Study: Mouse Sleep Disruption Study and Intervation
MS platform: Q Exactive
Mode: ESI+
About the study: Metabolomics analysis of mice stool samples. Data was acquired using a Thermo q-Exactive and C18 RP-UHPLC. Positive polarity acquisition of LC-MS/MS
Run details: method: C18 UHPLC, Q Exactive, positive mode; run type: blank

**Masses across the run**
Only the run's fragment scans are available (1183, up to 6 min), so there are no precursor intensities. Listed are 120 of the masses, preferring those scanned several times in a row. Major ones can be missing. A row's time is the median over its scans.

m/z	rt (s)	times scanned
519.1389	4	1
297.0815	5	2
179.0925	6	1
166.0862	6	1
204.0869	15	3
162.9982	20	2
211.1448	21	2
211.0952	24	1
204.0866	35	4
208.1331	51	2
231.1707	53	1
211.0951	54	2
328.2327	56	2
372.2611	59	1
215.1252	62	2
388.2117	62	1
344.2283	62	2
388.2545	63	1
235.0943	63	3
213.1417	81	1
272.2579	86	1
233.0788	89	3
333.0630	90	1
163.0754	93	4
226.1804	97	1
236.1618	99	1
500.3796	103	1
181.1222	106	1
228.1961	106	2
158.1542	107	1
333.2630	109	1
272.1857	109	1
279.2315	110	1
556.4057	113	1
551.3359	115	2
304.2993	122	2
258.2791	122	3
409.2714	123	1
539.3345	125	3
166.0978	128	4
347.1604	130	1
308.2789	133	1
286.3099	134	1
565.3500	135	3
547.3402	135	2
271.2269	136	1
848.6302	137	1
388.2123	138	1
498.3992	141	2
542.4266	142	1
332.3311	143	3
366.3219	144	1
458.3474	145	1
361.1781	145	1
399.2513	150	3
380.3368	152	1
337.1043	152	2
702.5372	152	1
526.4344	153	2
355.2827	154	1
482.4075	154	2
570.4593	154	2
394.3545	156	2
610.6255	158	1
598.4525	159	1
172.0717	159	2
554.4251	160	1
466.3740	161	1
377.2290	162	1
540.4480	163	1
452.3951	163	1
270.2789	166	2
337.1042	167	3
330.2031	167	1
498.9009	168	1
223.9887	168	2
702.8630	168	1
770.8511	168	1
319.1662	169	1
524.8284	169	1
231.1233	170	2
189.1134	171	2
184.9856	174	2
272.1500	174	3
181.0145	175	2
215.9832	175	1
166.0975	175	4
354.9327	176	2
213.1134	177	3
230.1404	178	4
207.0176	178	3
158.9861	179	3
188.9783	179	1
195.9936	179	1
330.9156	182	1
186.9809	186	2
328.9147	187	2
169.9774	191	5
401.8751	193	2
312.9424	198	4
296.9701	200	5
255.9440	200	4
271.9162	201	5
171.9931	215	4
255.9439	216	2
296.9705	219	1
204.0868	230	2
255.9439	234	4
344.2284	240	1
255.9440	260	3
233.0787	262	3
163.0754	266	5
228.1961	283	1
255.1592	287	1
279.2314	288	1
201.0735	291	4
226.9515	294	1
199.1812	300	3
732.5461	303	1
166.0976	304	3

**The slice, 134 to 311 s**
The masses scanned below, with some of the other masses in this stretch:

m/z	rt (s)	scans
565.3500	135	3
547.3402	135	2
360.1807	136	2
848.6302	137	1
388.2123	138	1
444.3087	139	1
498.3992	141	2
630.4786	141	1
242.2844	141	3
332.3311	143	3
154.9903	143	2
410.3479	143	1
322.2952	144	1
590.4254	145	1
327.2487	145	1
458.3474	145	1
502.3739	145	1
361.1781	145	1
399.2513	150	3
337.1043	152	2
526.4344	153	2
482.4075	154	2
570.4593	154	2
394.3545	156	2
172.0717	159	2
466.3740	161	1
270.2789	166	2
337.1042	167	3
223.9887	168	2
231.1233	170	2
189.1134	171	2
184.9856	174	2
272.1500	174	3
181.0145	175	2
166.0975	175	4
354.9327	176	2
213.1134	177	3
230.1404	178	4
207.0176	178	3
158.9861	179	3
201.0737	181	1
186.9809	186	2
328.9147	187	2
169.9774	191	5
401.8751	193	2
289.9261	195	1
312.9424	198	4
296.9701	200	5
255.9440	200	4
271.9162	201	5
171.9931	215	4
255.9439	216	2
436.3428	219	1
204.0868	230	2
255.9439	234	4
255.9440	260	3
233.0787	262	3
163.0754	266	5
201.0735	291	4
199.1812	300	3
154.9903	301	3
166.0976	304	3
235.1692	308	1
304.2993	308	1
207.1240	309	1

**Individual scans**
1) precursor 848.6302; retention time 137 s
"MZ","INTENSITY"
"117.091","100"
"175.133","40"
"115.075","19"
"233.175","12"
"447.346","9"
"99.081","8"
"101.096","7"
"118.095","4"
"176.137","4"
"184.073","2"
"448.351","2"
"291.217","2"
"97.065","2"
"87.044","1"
Likely CC(O)COC(C)COC(C)COC(C)COC(C)COC(C)COC(C)COC(C)COC(C)COC(C)COC(C)COC(C)COC(C)COC(C)CO (C42H86O15, [M+NH4]+). Confidence 0.78. Class: Organooxygen compounds.
Ranked candidates for C42H86O15 [M+NH4]+: CC(O)COC(C)COC(C)COC(C)COC(C)COC(C)COC(C)COC(C)COC(C)COC(C)COC(C)COC(C)COC(C)COC(C)CO 78%; not listed 22%
Peak assignments: 99.081 = C6H11O+; 101.096 = C6H13O+; 115.075 = C6H11O2+; 117.091 = C6H13O2+; 175.133 = C9H19O3+; 233.175 = C12H25O4+; 447.346 = C28H47O4+

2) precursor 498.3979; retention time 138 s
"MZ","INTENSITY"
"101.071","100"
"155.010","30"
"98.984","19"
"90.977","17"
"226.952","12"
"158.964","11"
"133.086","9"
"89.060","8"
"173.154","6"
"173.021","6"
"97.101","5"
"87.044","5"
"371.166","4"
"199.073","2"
Ion formula probably C25H56NO8+. A better scan would help confirm this. Much of the strong signal is not assigned to this ion.

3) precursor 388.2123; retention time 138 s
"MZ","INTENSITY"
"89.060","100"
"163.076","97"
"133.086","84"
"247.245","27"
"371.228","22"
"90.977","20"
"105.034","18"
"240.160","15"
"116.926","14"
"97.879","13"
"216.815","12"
Ion formula probably C22H30NO5+. Confidence 0.71.
Peak assignments: 105.034 = C7H5O+; 163.076 = C10H11O2+; 240.160 = C13H22NO3+

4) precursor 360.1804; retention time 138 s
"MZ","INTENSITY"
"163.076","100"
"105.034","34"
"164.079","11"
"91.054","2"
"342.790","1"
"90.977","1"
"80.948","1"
[M+NH4]+ of C20H22O5; best candidate, uncertain: Di(propylene glycol) dibenzoate, CC(COCC(C)OC(=O)c1ccccc1)OC(=O)c1ccccc1. Confidence 0.63. Class: Benzene and substituted derivatives.
Ranked candidates for C20H22O5 [M+NH4]+: Di(propylene glycol) dibenzoate, CC(COCC(C)OC(=O)c1ccccc1)OC(=O)c1ccccc1 63%; 2-(2-benzoyloxypropoxy)propyl benzoate, CC(COC(=O)c1ccccc1)OCC(C)OC(=O)c1ccccc1 14%; 2-(1-benzoyloxypropan-2-yloxy)propyl benzoate, CC(COC(=O)c1ccccc1)OC(C)COC(=O)c1ccccc1 6%; 3-(3-benzoyloxypropoxy)propyl benzoate, O=C(OCCCOCCCOC(=O)c1ccccc1)c1ccccc1 4%; not listed 13%
Peak assignments: 105.034 = C7H5O+; 163.076 = C10H11O2+

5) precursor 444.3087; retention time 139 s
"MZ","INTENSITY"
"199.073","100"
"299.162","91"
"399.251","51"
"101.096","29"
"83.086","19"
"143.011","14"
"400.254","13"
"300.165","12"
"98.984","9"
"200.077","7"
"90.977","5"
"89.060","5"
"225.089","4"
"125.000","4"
C20H47NO7P+; most likely C20H43O7P as [M+NH4]+. No structure assigned. Confidence 0.85.
Ranked candidates for C20H43O7P [M+NH4]+: CCCCCCOCCOP(=O)(OCCOCCCC)OCCOCCCC (in silico) 10%; not listed 90%
Peak assignments: 83.086 = C6H11+; 89.060 = C4H9O2+; 98.984 = H4O4P+; 101.096 = C6H13O+; 143.011 = C2H8O5P+; 199.073 = C6H16O5P+; 299.162 = C12H28O6P+; 399.251 = C18H40O7P+ loss of C2H7N

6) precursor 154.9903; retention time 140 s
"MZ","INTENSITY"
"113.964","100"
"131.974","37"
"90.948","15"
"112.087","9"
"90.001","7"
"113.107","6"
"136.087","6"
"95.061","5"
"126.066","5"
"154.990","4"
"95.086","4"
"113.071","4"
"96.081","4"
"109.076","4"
Likely iron adduct ion: FeC4H7N2O+. Confidence 0.96.

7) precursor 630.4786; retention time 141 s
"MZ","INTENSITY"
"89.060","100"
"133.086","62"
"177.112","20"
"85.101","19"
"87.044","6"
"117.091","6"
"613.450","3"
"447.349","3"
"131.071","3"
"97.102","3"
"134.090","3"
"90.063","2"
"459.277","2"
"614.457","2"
[M+NH4]+ of C31H64O11; a weak lead is CCCCCCCCCCCOCCOCCOCCOCCOCCOCCOCCOCCOCCOCCO or something close to it. Confidence 0.58. Class: Organooxygen compounds.
Peak assignments: 85.101 = C6H13+; 87.044 = C4H7O2+; 89.060 = C4H9O2+; 117.091 = C6H13O2+; 133.086 = C6H13O3+; 177.112 = C8H17O4+

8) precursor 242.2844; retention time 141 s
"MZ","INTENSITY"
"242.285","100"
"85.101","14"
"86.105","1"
Ion formula C16H36N+; adduct and structure open. Confidence 1.00. Class: Organonitrogen compounds.
Peak assignments: 85.101 = C6H13+; 242.285 = C16H36N+ precursor

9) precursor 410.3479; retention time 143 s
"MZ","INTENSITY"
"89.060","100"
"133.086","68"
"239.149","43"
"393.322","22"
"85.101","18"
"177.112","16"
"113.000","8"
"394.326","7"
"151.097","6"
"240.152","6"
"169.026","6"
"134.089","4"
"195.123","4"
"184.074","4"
[M+NH4]+ of C21H44O6; a weak lead is 2-[2-[2-[2-(2-undecoxyethoxy)ethoxy]ethoxy]ethoxy]ethanol, CCCCCCCCCCCOCCOCCOCCOCCOCCO or something close to it. Confidence 0.65. Class: Organooxygen compounds.
Peak assignments: 85.101 = C6H13+; 151.097 = C6H15O4+; 195.123 = C8H19O5+; 239.149 = C10H23O6+; 393.322 = C21H45O6+ loss of NH3

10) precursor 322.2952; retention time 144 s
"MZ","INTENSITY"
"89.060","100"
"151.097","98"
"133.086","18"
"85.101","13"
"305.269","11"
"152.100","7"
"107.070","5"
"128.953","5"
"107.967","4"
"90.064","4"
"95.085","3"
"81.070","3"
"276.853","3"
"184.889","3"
[M+NH4]+ of C17H36O4; a weak lead is 2-[2-(2-undecoxyethoxy)ethoxy]ethanol, CCCCCCCCCCCOCCOCCOCCO or something close to it. Confidence 0.68. Class: Organooxygen compounds.
Peak assignments: 85.101 = C6H13+; 107.070 = C4H11O3+; 151.097 = C6H15O4+; 305.269 = C17H37O4+ loss of NH3

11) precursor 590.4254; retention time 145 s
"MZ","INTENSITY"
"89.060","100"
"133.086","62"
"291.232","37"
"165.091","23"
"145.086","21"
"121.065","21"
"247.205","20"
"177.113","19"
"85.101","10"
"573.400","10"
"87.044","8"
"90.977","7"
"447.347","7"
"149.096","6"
[M+NH4]+ of C31H56O9; a weak lead is CCCCCCCCCc1ccc(OCCOCCOCCOCCOCCOCCOCCOCCO)cc1 or something close to it. Confidence 0.52. Class: Phenol ethers.
Ranked candidates for C31H56O9 [M+NH4]+: CCCCCCCCCc1ccc(OCCOCCOCCOCCOCCOCCOCCOCCO)cc1 30%; CCCCCCC(C)(C)c1ccc(OCCOCCOCCOCCOCCOCCOCCOCCO)cc1 20%; not listed 50%
Peak assignments: 85.101 = C6H13+; 87.044 = C4H7O2+; 121.065 = C8H9O+; 145.086 = C7H13O3+; 149.096 = C10H13O+; 165.091 = C10H13O2+; 247.205 = C17H27O+; 291.232 = C19H31O2+; 447.347 = C28H47O4+; 573.400 = C31H57O9+ loss of NH3

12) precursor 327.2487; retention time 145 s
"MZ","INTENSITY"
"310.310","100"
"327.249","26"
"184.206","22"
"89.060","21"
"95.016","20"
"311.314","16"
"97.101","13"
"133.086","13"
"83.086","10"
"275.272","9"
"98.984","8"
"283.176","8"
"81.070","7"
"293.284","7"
Comes out with scan 10, and together they fit one molecule, C17H36O4, as [M+NH4]+ there and [M+Na]+ here. That would make the ion C17H36NaO4+.

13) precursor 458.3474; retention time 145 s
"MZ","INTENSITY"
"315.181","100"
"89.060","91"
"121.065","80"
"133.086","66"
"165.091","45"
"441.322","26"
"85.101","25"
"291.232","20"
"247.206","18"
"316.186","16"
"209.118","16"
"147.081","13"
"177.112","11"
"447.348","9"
C25H48NO6+; most likely C25H44O6 as [M+NH4]+. No structure assigned. Confidence 0.99. Class: Benzene and substituted derivatives.
Ranked candidates for C25H44O6 [M+NH4]+: CCCCCCC(C)(C)c1ccc(OCCOCCOCCOCCOCCO)cc1 28%; CCCCCCCCCc1ccc(OCCOCCOCCOCCOCCO)cc1 14%; not listed 58%
Peak assignments: 85.101 = C6H13+; 121.065 = C8H9O+; 147.081 = C10H11O+; 165.091 = C10H13O2+; 209.118 = C12H17O3+; 247.206 = C17H27O+; 315.181 = C16H27O6+; 441.322 = C25H45O6+ loss of NH3

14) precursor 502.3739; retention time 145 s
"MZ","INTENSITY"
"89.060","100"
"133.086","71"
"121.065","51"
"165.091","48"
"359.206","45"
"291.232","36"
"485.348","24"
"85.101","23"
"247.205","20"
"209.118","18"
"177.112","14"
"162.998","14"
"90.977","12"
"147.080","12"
C27H52NO7+; most likely C27H48O7 as [M+NH4]+. No structure assigned. Confidence 0.99. Class: Benzene and substituted derivatives.
Ranked candidates for C27H48O7 [M+NH4]+: CCCCCCC(C)(C)c1ccc(OCCOCCOCCOCCOCCOCCO)cc1 21%; CCCCCCCCCc1ccc(OCCOCCOCCOCCOCCOCCO)cc1 14%; not listed 65%
Peak assignments: 85.101 = C6H13+; 121.065 = C8H9O+; 147.080 = C10H11O+; 165.091 = C10H13O2+; 209.118 = C12H17O3+; 247.205 = C17H27O+; 359.206 = C18H31O7+; 485.348 = C27H49O7+ loss of NH3

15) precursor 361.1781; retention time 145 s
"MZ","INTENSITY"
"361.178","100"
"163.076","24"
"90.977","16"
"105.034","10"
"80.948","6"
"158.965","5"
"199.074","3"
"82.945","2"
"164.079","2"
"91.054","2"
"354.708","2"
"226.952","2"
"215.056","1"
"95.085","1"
By mass alone: 95.085 C7H11+, 91.054 C7H7+.

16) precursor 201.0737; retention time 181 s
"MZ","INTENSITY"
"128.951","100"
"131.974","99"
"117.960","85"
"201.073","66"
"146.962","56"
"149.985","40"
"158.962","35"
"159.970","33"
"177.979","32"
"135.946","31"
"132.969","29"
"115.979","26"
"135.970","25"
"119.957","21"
Likely inorganic or metal-containing ion. A better scan would help confirm this. Confidence 0.78.

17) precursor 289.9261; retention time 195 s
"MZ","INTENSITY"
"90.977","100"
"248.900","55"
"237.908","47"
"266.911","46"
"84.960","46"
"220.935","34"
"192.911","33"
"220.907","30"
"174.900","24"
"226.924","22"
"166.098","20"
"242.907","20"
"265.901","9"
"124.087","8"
Likely inorganic or metal-containing ion. Confidence 0.80.

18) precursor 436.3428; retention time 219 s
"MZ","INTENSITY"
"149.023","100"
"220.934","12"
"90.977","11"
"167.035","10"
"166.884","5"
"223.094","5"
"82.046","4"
Ion formula probably C26H46NO4+. A better scan would help confirm this. Confidence 0.67.
Ranked candidates for C26H42O4 [M+NH4]+: Dinonyl phthalate, CCCCCCCCCOC(=O)c1ccccc1C(=O)OCCCCCCCCC 17%; 2-octadecoxycarbonylbenzoic acid, CCCCCCCCCCCCCCCCCCOC(=O)c1ccccc1C(=O)O 5%; Octyl decyl phthalate, CCCCCCCCCCOC(=O)c1ccccc1C(=O)OCCCCCCCC 3%; not listed 75%
Peak assignments: 149.023 = C8H5O3+; 167.035 = C8H7O4+

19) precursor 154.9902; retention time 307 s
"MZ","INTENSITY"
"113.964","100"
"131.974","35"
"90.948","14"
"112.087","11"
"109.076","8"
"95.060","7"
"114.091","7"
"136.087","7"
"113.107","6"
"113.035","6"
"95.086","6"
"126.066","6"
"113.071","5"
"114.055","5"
Likely iron adduct ion: FeC4H7N2O+. Confidence 0.96.

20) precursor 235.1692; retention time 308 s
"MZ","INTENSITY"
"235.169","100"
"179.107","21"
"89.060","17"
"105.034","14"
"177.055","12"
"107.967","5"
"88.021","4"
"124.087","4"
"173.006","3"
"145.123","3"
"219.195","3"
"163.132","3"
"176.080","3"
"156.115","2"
C15H23O2+; most likely C15H22O2 as [M+H]+. No structure assigned. Confidence 0.86.
Ranked candidates for C15H22O2 [M+H]+: 3,5-Ditert-butyl-4-hydroxybenzaldehyde, CC(C)(C)c1cc(C=O)cc(C(C)(C)C)c1O 13%; 1,2-dimethoxy-3,5-dimethyl-4-(3-methylbut-2-enyl)benzene, COc1cc(C)c(CC=C(C)C)c(C)c1OC 3%; not listed 84%
Peak assignments: 105.034 = C7H5O+; 145.123 = C8H17O2+ loss of C7H6; 179.107 = C11H15O2+ loss of C4H8; 235.169 = C15H23O2+ precursor

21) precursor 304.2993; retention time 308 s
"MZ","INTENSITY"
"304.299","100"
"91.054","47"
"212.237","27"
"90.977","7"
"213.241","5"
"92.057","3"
[M]+ of C21H38N; probably Benzododecinium, CCCCCCCCCCCC[N+](C)(C)Cc1ccccc1 or a near isomer. Confidence 0.79. Class: Benzene and substituted derivatives.
Peak assignments: 91.054 = C7H7+; 212.237 = C14H30N+ loss of C7H8; 304.299 = C21H38N+ precursor

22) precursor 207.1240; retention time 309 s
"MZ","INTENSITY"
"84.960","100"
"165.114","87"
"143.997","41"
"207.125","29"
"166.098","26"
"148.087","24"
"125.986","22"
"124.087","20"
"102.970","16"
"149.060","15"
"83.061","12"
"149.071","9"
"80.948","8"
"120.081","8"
Ion formula C10H15N4O+; adduct and structure open.

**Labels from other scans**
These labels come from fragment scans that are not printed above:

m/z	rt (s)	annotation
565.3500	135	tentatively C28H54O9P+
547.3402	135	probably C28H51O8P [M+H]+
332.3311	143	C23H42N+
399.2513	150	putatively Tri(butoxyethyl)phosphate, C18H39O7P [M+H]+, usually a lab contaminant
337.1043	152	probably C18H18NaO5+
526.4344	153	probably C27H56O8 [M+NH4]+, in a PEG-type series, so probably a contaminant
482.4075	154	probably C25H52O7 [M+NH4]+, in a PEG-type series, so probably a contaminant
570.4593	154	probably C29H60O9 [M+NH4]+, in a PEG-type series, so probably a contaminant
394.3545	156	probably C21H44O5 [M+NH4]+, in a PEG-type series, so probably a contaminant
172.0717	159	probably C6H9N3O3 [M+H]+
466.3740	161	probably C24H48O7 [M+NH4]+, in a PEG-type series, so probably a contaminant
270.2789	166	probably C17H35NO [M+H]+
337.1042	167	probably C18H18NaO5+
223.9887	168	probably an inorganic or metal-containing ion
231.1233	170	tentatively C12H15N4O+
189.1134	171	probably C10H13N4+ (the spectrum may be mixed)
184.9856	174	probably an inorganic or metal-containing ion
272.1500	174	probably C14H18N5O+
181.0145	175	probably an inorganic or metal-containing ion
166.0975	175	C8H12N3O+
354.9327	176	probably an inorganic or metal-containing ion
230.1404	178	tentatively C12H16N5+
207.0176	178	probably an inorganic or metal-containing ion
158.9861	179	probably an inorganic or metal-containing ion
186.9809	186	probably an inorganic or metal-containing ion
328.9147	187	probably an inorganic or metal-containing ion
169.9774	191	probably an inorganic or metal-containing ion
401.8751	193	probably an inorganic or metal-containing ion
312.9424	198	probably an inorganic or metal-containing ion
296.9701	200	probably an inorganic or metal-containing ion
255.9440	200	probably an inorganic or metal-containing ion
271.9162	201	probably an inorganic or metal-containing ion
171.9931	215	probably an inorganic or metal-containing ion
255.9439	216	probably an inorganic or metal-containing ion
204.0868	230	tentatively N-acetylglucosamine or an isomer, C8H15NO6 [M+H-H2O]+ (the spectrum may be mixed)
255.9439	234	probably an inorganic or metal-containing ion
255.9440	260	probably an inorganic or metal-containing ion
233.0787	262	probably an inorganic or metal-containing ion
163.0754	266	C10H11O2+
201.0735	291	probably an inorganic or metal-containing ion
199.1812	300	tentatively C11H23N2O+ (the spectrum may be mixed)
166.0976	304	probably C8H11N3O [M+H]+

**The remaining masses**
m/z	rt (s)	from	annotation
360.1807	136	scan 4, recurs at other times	tentatively Di(propylene glycol) dibenzoate, C20H22O5 [M+NH4]+, usually a lab contaminant (perhaps background, or a peak's tail)
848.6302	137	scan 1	likely CC(O)COC(C)COC(C)COC(C)COC(C)COC(C)COC(C)COC(C)COC(C)COC(C)COC(C)COC(C)COC(C)COC(C)CO, C42H86O15 [M+NH4]+, usually a lab contaminant
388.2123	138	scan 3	tentatively C22H30NO5+
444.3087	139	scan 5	probably C20H43O7P [M+NH4]+
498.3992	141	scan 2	tentatively C25H56NO8+ (the spectrum may be mixed)
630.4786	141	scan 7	tentatively CCCCCCCCCCCOCCOCCOCCOCCOCCOCCOCCOCCOCCOCCO or an isomer, C31H64O11 [M+NH4]+, usually a lab contaminant
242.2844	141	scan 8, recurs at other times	C16H36N+ (perhaps background, or a peak's tail)
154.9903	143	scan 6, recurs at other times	probably an iron adduct ion (perhaps background, or a peak's tail)
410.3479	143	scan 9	tentatively 2-[2-[2-[2-(2-undecoxyethoxy)ethoxy]ethoxy]ethoxy]ethanol or an isomer, C21H44O6 [M+NH4]+, usually a lab contaminant
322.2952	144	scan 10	tentatively 2-[2-(2-undecoxyethoxy)ethoxy]ethanol or an isomer, C17H36O4 [M+NH4]+, usually a lab contaminant
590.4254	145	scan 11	tentatively CCCCCCCCCc1ccc(OCCOCCOCCOCCOCCOCCOCCOCCO)cc1 or an isomer, C31H56O9 [M+NH4]+, usually a lab contaminant
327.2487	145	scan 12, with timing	probably [M+Na]+ of the molecule that gives 322.2952 (tentatively 2-[2-(2-undecoxyethoxy)ethoxy]ethanol or an isomer), usually a lab contaminant
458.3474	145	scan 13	probably C25H44O6 [M+NH4]+, in a PEG-type series, so probably a contaminant
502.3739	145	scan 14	probably C27H48O7 [M+NH4]+, in a PEG-type series, so probably a contaminant
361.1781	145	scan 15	unlabelled
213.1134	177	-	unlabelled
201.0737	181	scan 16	probably an inorganic or metal-containing ion
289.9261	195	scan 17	probably an inorganic or metal-containing ion
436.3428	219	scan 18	tentatively C26H46NO4+
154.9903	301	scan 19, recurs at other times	probably an iron adduct ion (perhaps background, or a peak's tail)
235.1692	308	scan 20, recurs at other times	probably C15H22O2 [M+H]+ (perhaps background, or a peak's tail)
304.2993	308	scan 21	likely Benzododecinium or an isomer, C21H38N [M]+, usually a lab contaminant
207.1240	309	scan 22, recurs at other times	probably C10H15N4O+ (perhaps background, or a peak's tail)

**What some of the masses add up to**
- At 144 s, 2 masses probably come from one molecule, tentatively 2-[2-(2-undecoxyethoxy)ethoxy]ethanol or an isomer (C17H36O4), usually a lab contaminant: 322.2952 [M+NH4]+ and 327.2487 [M+Na]+.